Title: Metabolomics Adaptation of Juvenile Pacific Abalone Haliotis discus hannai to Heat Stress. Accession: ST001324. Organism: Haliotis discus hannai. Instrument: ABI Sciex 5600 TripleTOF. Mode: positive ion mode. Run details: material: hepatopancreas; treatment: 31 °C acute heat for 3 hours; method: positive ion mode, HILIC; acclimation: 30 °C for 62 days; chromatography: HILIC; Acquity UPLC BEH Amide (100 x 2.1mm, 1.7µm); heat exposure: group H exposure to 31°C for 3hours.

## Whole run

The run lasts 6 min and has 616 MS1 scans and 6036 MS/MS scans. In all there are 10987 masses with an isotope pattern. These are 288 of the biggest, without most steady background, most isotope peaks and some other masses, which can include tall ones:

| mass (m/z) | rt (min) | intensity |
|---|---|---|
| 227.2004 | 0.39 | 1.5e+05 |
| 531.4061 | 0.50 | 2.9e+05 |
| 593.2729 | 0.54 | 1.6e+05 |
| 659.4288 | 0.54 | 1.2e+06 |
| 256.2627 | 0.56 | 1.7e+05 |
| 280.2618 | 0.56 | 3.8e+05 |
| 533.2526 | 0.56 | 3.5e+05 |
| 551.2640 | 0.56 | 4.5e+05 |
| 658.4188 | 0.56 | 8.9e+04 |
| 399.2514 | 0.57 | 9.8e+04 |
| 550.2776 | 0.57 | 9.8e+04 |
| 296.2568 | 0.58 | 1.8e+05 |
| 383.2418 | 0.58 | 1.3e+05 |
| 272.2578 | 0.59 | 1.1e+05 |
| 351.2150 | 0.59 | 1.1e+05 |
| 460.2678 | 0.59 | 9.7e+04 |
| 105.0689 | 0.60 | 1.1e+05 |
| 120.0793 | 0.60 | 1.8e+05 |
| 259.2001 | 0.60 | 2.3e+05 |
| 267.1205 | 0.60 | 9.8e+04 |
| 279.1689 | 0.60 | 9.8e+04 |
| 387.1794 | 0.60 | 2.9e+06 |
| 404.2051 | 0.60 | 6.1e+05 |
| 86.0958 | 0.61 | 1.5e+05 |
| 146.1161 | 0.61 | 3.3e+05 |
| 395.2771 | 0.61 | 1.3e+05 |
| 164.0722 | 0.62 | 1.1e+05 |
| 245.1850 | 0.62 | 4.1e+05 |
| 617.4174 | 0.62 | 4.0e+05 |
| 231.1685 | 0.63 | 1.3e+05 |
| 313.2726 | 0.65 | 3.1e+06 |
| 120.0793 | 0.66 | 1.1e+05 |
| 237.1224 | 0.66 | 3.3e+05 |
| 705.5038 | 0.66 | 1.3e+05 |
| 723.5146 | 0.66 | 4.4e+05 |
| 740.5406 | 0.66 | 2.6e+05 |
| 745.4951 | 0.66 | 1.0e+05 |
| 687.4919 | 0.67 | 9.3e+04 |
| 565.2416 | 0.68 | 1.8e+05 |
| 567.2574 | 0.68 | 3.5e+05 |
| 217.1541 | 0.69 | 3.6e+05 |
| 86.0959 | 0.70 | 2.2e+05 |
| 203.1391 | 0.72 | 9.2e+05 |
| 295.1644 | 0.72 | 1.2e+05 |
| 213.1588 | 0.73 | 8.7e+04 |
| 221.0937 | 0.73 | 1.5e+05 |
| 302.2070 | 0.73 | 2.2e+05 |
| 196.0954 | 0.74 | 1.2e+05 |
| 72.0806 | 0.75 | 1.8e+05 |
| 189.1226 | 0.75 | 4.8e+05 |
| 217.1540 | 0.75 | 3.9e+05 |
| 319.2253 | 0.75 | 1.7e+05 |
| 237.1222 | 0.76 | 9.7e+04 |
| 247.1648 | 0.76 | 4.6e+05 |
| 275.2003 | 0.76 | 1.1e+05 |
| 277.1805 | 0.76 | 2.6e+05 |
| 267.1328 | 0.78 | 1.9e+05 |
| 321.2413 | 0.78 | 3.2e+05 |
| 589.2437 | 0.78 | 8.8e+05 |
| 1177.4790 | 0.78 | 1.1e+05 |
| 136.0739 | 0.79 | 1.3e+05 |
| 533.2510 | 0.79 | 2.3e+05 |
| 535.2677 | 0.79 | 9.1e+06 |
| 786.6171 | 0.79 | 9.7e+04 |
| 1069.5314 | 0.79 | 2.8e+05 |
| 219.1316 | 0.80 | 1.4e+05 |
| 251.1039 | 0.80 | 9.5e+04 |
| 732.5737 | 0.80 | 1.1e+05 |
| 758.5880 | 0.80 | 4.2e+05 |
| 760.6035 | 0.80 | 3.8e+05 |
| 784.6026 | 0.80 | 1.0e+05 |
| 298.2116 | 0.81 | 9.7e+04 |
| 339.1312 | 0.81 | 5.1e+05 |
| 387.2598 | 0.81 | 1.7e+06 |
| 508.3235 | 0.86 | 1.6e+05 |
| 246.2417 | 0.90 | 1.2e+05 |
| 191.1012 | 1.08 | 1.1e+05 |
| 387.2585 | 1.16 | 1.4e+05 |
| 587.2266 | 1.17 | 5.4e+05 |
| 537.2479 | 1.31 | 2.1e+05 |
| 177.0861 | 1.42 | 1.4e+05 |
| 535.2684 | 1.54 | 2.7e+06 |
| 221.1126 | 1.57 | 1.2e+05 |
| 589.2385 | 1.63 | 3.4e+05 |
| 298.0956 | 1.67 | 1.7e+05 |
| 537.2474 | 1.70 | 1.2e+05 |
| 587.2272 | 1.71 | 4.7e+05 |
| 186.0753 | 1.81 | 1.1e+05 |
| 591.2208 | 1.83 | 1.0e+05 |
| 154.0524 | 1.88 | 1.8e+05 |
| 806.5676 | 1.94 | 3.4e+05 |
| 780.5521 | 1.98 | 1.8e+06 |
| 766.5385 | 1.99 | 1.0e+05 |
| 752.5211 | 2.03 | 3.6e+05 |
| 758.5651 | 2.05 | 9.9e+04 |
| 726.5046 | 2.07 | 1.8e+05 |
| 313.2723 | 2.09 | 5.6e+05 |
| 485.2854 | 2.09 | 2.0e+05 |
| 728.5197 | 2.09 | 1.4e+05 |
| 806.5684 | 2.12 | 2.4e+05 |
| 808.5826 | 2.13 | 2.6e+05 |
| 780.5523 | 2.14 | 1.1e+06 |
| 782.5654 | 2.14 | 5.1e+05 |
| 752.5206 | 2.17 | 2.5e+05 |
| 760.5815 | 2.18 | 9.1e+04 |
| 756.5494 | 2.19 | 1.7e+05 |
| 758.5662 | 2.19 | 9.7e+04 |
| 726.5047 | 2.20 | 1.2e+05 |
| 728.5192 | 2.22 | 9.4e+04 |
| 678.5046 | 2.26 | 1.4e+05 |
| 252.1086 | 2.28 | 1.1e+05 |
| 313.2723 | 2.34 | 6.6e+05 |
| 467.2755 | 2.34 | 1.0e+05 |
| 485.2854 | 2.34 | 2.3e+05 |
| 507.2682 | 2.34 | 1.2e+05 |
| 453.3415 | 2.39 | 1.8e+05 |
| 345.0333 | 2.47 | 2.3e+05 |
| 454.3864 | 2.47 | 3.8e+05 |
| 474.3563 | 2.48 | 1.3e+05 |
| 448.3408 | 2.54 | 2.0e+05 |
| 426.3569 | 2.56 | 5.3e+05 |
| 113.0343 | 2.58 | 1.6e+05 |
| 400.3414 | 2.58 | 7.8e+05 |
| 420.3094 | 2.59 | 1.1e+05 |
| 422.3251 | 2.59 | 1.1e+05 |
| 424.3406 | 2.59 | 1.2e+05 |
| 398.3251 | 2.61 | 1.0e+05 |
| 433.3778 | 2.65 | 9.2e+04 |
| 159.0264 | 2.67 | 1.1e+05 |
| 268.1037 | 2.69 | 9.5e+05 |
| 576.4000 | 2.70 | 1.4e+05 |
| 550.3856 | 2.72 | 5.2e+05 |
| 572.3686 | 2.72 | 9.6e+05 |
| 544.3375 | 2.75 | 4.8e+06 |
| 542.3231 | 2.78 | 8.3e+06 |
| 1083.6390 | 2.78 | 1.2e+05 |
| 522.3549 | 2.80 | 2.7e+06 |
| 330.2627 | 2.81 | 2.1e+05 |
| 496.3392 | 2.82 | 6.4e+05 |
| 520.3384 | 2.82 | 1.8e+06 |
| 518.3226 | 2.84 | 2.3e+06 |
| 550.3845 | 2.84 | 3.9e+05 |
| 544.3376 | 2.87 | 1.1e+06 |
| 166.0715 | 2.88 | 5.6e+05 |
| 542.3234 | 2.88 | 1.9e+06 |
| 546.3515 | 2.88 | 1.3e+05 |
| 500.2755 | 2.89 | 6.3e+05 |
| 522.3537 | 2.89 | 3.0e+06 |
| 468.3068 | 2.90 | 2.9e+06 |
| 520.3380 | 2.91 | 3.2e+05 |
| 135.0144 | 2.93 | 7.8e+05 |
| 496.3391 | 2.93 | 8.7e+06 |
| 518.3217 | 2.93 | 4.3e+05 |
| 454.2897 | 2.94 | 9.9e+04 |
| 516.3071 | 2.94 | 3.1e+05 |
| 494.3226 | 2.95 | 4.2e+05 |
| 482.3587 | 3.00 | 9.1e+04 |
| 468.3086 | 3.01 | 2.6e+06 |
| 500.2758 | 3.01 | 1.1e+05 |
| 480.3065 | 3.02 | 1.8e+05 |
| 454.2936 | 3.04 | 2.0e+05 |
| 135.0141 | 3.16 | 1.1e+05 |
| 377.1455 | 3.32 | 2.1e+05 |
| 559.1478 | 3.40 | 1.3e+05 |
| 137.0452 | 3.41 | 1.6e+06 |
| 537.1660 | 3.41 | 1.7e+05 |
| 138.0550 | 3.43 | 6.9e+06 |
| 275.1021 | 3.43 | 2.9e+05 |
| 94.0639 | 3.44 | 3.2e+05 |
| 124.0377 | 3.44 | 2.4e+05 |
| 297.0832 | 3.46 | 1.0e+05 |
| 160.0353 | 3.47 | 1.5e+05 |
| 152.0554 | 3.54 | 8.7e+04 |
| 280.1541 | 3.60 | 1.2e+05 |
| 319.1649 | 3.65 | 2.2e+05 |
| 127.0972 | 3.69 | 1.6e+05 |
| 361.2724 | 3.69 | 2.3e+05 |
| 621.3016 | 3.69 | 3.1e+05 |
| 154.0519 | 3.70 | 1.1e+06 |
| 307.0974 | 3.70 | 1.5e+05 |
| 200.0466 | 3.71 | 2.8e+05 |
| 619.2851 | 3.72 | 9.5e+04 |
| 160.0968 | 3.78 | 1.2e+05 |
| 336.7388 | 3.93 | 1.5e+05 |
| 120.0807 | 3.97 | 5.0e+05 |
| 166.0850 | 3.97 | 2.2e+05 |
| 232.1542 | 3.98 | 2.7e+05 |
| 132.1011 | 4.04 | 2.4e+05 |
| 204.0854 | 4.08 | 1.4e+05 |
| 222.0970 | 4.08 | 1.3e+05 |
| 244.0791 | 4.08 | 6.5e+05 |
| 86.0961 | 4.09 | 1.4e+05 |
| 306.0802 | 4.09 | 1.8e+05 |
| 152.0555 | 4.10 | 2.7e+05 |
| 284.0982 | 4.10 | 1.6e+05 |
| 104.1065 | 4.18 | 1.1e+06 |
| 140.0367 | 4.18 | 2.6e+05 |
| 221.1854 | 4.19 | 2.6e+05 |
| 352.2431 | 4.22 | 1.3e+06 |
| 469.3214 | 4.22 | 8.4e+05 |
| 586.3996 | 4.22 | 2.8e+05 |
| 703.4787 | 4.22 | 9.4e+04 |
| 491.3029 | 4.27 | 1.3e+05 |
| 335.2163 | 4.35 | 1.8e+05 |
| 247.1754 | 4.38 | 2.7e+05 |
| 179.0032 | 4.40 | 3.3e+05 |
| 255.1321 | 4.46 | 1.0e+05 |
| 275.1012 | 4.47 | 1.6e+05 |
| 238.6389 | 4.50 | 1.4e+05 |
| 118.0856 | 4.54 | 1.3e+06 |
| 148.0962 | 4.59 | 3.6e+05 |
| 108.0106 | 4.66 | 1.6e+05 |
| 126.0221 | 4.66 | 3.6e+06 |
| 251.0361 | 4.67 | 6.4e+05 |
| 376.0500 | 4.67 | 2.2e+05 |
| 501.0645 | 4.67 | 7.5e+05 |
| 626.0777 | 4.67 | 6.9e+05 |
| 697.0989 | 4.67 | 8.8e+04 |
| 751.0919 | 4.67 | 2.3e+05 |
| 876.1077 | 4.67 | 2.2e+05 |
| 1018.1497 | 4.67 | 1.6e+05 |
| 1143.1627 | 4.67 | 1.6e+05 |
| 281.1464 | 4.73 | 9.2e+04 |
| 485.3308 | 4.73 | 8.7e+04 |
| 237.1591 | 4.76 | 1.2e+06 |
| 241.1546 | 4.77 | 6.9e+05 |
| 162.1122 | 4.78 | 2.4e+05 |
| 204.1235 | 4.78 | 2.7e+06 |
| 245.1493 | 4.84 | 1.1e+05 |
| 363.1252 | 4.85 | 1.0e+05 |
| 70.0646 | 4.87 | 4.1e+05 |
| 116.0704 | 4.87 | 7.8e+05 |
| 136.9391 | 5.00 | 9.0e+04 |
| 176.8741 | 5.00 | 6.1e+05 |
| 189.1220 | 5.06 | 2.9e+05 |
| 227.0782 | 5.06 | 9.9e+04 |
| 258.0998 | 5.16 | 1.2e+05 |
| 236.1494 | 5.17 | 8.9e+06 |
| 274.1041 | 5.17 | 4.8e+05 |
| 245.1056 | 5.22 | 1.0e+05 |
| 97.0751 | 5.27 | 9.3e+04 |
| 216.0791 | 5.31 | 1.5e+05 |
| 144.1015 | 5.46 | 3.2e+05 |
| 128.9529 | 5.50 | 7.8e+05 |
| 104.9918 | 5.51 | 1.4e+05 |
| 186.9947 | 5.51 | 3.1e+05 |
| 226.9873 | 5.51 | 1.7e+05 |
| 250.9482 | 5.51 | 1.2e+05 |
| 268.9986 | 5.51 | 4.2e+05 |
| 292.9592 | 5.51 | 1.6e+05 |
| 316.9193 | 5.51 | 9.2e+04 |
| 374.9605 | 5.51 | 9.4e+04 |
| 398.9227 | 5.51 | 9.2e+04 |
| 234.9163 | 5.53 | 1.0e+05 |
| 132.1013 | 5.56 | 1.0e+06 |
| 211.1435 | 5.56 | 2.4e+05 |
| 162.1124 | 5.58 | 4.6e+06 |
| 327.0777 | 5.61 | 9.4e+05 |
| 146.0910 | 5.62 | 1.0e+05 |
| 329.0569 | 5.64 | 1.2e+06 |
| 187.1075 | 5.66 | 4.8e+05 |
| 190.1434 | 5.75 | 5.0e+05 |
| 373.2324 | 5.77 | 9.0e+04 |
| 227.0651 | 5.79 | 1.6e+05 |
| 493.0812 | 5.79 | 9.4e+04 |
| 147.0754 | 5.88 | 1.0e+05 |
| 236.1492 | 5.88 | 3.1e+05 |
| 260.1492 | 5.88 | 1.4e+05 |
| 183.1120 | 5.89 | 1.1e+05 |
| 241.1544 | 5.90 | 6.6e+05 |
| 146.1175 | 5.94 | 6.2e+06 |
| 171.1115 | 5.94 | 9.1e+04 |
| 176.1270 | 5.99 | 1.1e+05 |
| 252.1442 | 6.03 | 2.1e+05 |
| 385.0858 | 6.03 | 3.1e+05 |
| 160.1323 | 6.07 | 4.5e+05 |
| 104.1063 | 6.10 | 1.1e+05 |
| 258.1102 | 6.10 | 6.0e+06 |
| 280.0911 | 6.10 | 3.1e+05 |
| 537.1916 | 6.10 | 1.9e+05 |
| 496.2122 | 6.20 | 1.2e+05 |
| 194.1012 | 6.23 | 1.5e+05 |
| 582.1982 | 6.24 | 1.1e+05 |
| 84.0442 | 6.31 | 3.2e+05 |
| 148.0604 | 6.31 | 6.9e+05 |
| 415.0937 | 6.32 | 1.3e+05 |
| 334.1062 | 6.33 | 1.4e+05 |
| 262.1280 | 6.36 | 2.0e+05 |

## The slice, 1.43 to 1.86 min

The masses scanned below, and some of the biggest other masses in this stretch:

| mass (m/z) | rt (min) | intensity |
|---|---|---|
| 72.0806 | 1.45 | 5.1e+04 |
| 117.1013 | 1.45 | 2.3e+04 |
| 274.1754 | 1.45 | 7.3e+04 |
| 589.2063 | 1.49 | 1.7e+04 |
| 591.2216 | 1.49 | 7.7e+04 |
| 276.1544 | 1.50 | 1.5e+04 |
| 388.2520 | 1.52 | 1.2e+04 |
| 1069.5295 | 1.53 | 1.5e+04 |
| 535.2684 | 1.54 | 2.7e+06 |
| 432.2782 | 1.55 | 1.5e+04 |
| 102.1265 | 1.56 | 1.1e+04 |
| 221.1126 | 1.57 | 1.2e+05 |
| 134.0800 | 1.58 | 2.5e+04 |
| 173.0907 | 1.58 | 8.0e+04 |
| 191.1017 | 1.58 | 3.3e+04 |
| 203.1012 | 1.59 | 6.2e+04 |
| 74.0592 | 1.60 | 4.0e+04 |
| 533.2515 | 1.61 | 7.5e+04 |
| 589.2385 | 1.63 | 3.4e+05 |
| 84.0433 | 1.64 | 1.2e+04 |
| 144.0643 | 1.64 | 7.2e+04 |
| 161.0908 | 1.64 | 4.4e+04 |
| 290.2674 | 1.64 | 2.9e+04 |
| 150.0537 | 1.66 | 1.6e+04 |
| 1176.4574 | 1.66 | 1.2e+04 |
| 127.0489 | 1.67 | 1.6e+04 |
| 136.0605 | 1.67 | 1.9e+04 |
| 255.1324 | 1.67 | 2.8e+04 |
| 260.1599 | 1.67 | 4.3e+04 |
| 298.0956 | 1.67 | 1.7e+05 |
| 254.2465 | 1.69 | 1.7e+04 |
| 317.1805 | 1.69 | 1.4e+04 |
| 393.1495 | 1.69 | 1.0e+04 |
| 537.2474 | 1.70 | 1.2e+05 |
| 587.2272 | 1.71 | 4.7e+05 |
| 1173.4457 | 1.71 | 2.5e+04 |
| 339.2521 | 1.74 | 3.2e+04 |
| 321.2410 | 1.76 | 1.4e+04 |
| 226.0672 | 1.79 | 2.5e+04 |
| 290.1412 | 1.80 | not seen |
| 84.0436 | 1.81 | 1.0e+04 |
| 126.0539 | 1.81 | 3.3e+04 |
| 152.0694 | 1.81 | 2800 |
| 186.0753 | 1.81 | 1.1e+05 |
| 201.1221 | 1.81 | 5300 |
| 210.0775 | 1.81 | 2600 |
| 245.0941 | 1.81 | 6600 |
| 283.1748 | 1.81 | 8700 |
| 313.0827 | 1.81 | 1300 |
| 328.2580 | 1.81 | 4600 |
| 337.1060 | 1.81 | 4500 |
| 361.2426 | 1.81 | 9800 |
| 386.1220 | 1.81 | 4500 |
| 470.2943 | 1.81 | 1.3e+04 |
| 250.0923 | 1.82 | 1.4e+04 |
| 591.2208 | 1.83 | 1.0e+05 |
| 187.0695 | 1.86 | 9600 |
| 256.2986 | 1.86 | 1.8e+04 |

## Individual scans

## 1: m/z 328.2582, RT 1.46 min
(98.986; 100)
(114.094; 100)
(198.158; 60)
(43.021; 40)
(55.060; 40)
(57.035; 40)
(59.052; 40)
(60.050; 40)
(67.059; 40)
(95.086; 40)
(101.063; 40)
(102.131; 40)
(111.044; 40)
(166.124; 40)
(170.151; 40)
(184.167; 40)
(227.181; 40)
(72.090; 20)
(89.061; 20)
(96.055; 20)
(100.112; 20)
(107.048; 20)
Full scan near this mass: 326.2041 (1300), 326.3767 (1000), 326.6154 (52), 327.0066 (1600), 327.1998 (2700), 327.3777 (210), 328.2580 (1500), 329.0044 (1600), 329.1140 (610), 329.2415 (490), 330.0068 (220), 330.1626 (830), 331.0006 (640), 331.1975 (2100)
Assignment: By mass alone: 100.112 C6H14N+, 95.086 C7H11+, 89.061 C4H9O2+, 57.035 C3H5O+.

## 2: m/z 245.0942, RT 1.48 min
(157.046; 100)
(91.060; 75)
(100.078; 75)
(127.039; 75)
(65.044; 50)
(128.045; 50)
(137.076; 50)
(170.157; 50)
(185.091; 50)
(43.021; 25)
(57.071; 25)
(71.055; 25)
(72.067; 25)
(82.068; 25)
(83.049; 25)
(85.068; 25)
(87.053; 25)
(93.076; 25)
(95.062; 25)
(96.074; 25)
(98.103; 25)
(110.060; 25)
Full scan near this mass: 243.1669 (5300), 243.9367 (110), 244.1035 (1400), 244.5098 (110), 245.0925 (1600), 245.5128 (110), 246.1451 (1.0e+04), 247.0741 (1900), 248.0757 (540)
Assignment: By mass alone: 100.078 C5H10NO+, 95.062 C5H7N2+, 57.071 C4H9+.

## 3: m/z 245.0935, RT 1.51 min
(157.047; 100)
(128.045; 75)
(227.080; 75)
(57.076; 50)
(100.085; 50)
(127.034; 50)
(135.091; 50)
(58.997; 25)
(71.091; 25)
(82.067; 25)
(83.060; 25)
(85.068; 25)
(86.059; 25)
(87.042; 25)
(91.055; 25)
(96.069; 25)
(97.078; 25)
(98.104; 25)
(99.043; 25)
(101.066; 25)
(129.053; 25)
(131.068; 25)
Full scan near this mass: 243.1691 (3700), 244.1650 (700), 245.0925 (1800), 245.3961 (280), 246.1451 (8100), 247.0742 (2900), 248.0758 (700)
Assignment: By mass alone: 97.078 C5H9N2+, 91.055 C7H7+, 86.059 C4H8NO+, 82.067 C5H8N+.

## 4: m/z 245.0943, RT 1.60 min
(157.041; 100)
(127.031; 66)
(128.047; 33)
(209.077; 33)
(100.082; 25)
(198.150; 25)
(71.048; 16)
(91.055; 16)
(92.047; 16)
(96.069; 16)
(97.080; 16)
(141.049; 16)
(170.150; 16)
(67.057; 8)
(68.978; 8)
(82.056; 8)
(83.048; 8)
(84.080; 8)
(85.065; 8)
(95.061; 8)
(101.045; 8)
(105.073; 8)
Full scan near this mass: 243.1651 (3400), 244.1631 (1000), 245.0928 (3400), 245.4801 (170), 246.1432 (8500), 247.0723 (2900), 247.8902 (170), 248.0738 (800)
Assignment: By mass alone: 91.055 C7H7+, 84.080 C5H10N+.

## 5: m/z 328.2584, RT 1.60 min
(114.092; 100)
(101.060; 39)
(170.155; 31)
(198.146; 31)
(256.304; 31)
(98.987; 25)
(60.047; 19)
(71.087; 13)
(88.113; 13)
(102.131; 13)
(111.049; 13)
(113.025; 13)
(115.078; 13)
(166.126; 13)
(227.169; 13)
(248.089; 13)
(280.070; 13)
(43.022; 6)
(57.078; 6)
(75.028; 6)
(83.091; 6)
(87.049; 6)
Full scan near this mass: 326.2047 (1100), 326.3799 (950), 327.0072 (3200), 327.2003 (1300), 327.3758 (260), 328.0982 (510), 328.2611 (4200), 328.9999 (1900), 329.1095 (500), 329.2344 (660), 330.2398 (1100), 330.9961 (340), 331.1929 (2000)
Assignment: By mass alone: 113.025 C5H5O3+, 88.113 C5H14N+, 71.087 C5H11+.

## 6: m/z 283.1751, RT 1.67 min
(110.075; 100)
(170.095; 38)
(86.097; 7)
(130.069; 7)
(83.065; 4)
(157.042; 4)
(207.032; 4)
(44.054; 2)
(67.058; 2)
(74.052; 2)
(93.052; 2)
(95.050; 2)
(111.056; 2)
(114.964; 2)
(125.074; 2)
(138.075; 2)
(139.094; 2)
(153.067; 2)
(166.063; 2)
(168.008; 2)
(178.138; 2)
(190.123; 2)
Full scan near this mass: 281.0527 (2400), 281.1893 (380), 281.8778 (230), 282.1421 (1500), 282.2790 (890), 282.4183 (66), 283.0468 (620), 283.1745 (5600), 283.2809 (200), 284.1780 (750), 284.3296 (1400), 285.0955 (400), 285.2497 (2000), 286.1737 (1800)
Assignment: Ion C13H23N4O3+, likely [M+H]+ of C13H22N4O3; structure open. Estimated probability 0.94. Class: Carboxylic acids and derivatives.
Peak formulas, by exact mass: 86.097 C5H12N+; 170.095 C7H12N3O2+
Candidates for C13H22N4O3 [M+H]+, with the chance of each: COC(=O)C(Cc1cnc[nH]1)NC(=O)C(N)CC(C)C (in silico) (19%); something else (81%)

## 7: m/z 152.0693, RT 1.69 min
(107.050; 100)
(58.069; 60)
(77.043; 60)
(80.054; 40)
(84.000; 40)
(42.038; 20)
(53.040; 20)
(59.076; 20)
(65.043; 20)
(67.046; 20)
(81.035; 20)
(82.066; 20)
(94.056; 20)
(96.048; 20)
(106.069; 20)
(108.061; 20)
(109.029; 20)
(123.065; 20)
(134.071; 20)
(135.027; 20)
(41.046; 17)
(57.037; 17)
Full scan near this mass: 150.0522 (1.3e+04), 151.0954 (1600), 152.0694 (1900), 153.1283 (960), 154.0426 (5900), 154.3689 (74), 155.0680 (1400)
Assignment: Tentative composition C8H10NO2+. Much of the strong signal is not assigned to this ion.

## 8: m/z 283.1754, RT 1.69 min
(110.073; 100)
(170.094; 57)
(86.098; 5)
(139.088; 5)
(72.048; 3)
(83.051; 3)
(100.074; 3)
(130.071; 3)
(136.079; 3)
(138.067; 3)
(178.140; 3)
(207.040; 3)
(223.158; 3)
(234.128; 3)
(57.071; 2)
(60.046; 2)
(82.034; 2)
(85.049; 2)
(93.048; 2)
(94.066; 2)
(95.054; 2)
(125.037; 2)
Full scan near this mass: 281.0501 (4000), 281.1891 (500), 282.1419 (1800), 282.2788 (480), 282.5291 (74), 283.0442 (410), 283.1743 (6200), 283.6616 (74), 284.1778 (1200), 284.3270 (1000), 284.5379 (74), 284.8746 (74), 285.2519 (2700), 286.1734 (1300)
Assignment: Ion C13H23N4O3+, likely [M+H]+ of C13H22N4O3; structure open. Estimated probability 0.96. Class: Carboxylic acids and derivatives.
Peak formulas, by exact mass: 86.098 C5H12N+; 139.088 C7H11N2O+; 170.094 C7H12N3O2+
Candidates for C13H22N4O3 [M+H]+, with the chance of each: COC(=O)C(Cc1cnc[nH]1)NC(=O)C(N)CC(C)C (in silico) (19%); something else (81%)

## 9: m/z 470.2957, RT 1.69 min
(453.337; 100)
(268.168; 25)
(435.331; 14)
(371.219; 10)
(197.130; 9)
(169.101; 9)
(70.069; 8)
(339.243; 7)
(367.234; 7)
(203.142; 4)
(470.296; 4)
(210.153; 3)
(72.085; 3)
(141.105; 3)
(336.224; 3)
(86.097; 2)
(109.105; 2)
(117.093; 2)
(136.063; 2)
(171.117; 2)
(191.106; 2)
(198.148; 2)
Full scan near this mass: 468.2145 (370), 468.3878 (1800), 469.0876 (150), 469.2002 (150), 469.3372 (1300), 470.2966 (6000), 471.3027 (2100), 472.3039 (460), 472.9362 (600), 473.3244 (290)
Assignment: Tentative composition C22H40N5O6+. Much of the strong signal is not assigned to this ion.

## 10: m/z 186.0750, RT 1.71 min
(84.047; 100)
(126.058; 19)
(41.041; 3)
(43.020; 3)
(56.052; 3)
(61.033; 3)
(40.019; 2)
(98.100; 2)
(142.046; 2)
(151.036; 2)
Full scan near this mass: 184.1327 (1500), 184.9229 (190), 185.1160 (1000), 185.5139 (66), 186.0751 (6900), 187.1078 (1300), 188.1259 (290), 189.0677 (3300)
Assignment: Tentative composition C8H12NO4+. This ion alone may not settle the call. Much of the strong signal is not assigned to this ion.

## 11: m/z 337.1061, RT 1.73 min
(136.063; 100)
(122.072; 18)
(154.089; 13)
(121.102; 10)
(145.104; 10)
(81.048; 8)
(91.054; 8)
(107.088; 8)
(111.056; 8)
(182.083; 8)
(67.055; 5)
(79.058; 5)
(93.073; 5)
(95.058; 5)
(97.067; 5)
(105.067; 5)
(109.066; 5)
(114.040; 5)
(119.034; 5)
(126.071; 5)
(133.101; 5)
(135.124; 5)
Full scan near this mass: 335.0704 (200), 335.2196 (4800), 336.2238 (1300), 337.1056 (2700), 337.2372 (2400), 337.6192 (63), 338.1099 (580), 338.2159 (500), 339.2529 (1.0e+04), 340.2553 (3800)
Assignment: Candidate ion formulas, none certain: C12H21N2O7S+, score 0.16. By mass alone: 154.089 C8H12NO2+, 107.088 C8H11+, 67.055 C5H7+.

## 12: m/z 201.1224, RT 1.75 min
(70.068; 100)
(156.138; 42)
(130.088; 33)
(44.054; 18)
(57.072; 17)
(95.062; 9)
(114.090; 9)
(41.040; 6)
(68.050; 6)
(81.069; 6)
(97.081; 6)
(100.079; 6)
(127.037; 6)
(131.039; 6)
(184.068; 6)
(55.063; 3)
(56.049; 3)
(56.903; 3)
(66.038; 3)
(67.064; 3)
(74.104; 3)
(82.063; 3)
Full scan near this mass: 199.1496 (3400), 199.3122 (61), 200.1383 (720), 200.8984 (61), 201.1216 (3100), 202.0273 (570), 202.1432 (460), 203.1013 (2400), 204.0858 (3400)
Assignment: Not annotated.

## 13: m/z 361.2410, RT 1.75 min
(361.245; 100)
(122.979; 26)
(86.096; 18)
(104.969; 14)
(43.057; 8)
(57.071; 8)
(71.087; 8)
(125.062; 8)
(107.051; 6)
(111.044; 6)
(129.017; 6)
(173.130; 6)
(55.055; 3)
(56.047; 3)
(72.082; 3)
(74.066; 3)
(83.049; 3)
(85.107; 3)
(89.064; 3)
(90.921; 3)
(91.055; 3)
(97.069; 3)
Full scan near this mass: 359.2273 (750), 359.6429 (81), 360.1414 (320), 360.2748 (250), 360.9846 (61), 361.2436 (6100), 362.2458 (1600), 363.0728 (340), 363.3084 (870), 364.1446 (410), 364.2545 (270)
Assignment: By mass alone: 125.062 C7H9O2+, 91.055 C7H7+, 86.096 C5H12N+, 72.082 C4H10N+, 71.087 C5H11+, 57.071 C4H9+, 55.055 C4H7+.

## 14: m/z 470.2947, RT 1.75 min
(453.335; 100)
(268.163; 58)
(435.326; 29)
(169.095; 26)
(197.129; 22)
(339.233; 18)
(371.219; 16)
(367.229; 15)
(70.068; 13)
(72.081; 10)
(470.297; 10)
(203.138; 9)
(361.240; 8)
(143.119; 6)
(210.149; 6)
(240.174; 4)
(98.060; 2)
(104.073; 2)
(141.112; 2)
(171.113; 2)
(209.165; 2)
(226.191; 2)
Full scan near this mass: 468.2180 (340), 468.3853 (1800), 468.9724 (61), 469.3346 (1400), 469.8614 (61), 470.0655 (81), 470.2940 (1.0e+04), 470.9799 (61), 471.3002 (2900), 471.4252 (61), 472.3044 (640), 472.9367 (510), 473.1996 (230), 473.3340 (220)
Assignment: Tentative composition C22H40N5O6+. Estimated probability 0.51.
Peak formulas, by exact mass: 72.081 C4H10N+; 143.119 C7H15N2O+; 210.149 C12H20NO2+; 268.163 C8H22N5O5+; 367.229 C19H31N2O5+; 371.219 C18H31N2O6+ (loss of C4H9N3); 470.297 C22H40N5O6+ precursor

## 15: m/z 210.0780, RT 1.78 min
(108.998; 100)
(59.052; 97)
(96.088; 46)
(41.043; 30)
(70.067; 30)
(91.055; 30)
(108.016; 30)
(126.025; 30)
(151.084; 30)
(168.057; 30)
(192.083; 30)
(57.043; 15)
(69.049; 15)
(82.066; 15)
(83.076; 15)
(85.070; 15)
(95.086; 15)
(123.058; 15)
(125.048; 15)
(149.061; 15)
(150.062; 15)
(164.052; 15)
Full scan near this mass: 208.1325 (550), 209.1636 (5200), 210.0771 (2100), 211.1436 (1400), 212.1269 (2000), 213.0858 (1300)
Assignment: Tentative composition C7H16NO4S+. The call may need more than this one scan. Much of the strong signal is not assigned to this ion.

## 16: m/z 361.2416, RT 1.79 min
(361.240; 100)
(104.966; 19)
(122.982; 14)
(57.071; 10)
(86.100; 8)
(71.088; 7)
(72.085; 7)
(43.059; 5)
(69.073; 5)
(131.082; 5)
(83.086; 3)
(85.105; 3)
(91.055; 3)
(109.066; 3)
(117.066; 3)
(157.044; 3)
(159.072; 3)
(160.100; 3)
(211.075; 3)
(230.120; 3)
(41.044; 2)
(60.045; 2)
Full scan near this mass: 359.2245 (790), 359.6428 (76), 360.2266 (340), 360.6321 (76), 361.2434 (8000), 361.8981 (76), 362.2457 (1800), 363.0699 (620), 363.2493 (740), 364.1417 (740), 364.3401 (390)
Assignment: By mass alone: 91.055 C7H7+, 83.086 C6H11+, 60.045 C2H6NO+, 57.071 C4H9+.

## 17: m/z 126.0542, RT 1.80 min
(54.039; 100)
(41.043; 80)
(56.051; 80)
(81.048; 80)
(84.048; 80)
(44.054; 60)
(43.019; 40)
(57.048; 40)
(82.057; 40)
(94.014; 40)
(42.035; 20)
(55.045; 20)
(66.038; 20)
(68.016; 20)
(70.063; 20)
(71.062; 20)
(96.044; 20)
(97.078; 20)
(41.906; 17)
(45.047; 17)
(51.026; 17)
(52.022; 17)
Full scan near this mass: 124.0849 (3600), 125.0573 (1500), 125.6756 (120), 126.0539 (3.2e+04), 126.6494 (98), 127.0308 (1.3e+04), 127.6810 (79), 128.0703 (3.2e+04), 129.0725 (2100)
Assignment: Tentative composition C6H8NO2+. Much of the strong signal is not assigned to this ion.

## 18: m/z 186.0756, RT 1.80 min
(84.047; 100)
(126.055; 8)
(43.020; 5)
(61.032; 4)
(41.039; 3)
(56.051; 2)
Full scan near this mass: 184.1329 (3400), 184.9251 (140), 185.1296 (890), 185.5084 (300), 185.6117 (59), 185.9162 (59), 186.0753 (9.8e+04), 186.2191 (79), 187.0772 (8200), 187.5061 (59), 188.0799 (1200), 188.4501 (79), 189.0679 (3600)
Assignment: Tentative composition C8H12NO4+. The call may need more than this one scan. Much of the strong signal is not assigned to this ion.

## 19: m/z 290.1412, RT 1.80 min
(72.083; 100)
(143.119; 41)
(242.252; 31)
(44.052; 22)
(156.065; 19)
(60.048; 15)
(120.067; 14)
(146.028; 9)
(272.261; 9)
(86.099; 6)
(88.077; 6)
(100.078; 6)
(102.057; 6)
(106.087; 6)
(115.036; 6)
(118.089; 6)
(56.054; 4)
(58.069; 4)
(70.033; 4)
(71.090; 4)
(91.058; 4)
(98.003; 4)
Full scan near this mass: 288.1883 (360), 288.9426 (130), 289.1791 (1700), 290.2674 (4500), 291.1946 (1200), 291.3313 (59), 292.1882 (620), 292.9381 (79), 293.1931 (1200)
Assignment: By mass alone: 120.067 C4H10NO3+, 118.089 C5H12NO2+, 106.087 C4H12NO2+, 102.057 C4H8NO2+, 100.078 C5H10NO+, 88.077 C4H10NO+, 86.099 C5H12N+, 72.083 C4H10N+.

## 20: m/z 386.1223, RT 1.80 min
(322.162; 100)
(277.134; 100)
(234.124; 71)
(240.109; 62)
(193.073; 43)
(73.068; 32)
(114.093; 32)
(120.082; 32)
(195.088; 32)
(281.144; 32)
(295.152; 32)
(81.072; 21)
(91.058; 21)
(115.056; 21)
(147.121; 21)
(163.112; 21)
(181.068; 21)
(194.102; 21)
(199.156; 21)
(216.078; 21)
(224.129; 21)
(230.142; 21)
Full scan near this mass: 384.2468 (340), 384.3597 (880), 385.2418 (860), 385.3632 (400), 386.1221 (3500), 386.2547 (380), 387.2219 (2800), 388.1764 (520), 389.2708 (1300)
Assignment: By mass alone: 120.082 C8H10N+, 115.056 C9H7+, 81.072 C6H9+.

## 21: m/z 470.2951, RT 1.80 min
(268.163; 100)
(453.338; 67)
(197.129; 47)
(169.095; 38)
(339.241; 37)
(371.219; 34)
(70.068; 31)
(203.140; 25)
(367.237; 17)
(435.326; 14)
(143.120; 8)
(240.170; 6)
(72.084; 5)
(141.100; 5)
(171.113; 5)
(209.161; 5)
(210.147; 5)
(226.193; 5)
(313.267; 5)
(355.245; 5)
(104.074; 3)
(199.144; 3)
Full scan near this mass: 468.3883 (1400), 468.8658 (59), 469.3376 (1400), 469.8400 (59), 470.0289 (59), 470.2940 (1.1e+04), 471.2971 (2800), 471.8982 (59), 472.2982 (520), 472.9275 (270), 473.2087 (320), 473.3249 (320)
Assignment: Tentative composition C22H40N5O6+. Estimated probability 0.51.
Peak formulas, by exact mass: 143.120 C7H15N2O+; 171.113 C8H15N2O2+; 203.140 C9H19N2O3+; 209.161 C7H21N4O3+; 210.147 C7H20N3O4+; 226.193 C12H24N3O+; 240.170 C7H22N5O4+; 268.163 C8H22N5O5+; 313.267 C21H33N2+; 339.241 C17H31N4O3+; 367.237 C18H31N4O4+; 371.219 C18H31N2O6+ (loss of C4H9N3)

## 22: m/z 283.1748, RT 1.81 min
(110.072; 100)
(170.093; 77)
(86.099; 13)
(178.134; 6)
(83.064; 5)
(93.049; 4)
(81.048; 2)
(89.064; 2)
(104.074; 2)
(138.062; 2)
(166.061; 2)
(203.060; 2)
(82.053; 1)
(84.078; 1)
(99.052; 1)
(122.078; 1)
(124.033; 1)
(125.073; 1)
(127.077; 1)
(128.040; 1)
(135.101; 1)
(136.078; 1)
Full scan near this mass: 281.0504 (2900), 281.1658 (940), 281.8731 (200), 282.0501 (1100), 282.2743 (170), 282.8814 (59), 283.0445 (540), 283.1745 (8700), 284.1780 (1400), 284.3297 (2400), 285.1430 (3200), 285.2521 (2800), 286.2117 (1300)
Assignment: Composition C13H23N4O3+; not identified further. Estimated probability 1.00. Class: Carboxylic acids and derivatives.
Peak formulas, by exact mass: 86.099 C5H12N+; 110.072 C5H8N3+; 170.093 C7H12N3O2+; 178.134 C10H16N3+

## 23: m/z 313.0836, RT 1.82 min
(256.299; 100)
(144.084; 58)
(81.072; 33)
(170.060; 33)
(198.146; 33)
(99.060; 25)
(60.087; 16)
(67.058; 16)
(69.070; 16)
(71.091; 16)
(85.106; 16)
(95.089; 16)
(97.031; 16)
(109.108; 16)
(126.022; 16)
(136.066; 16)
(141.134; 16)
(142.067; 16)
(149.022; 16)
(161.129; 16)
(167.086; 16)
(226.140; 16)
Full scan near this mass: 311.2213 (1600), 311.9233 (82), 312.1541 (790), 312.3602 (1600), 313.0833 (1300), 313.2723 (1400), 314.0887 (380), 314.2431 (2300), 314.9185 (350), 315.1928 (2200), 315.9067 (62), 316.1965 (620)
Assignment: By mass alone: 142.067 C10H8N+, 81.072 C6H9+, 69.070 C5H9+. The spectrum may be mixed.

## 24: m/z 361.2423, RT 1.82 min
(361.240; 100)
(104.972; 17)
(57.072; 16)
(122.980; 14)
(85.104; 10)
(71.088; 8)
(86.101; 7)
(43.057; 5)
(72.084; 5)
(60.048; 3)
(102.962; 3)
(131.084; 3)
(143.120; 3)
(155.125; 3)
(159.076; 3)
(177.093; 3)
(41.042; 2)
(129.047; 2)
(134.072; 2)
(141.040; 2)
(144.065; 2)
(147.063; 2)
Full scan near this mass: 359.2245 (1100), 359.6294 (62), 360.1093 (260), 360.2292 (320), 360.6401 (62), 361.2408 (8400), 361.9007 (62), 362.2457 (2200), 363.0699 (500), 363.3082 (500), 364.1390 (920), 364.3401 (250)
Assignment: By mass alone: 143.120 C7H15N2O+.

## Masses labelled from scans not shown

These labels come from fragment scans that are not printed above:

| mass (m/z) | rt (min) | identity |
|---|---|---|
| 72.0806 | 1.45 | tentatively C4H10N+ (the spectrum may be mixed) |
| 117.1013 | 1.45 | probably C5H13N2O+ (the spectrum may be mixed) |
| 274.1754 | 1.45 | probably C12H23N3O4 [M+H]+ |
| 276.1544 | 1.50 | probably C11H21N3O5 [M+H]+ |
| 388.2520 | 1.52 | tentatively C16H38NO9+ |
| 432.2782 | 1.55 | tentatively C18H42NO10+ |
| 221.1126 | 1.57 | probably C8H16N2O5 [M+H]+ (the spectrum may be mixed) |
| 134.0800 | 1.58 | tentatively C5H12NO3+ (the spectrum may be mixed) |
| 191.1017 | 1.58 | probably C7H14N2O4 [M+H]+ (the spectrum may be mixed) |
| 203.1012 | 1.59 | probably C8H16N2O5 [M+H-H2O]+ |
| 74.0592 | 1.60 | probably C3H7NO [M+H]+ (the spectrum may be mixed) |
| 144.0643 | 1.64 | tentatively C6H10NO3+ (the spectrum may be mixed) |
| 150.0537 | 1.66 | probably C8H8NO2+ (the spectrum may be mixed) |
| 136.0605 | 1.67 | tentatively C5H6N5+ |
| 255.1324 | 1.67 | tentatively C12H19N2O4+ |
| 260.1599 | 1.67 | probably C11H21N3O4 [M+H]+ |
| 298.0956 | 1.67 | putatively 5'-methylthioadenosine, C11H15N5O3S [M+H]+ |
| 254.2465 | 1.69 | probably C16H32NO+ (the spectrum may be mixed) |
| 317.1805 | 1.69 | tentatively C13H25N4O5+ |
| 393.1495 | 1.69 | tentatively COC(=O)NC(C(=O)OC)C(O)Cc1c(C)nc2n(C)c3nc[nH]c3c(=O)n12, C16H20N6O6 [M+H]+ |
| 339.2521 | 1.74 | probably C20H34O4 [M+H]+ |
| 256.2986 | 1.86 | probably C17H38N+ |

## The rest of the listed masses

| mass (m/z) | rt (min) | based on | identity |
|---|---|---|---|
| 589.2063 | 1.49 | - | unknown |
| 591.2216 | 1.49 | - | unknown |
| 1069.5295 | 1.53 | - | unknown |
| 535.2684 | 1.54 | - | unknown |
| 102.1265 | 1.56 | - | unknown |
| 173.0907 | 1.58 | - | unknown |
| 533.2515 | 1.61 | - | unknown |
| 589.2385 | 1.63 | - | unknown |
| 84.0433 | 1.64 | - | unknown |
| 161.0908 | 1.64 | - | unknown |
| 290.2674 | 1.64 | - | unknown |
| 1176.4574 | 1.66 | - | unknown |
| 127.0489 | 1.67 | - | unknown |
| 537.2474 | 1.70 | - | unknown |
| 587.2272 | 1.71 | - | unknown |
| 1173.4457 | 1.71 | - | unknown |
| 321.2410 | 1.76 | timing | probably [M+H-H2O]+ of the molecule that gives 339.2521 (C20H34O4) |
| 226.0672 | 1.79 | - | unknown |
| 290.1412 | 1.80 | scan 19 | unknown |
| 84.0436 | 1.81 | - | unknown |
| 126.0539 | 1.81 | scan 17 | tentatively C6H8NO2+ (the spectrum may be mixed) |
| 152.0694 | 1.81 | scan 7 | tentatively C8H10NO2+ (the spectrum may be mixed) |
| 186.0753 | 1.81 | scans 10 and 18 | tentatively C8H12NO4+ (the spectrum may be mixed) |
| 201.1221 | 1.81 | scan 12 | unknown |
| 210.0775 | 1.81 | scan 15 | tentatively C7H16NO4S+ (the spectrum may be mixed) |
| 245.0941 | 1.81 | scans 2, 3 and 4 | unknown |
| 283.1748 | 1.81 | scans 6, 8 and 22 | probably C13H22N4O3 [M+H]+ |
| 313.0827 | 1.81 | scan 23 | unknown |
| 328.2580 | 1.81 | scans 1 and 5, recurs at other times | unknown (perhaps background, or a peak's tail) |
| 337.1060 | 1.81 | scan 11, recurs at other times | unknown (perhaps background, or a peak's tail) |
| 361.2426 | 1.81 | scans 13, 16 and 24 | unknown |
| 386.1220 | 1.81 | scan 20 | unknown |
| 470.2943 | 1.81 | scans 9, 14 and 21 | tentatively C22H40N5O6+ (the spectrum may be mixed) |
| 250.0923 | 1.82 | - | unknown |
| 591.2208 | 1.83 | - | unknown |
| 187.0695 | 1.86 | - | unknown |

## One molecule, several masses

- At 1.74 min, 2 masses probably come from one molecule, C20H34O4: 339.2521 [M+H]+ and 321.2410 [M+H-H2O]+.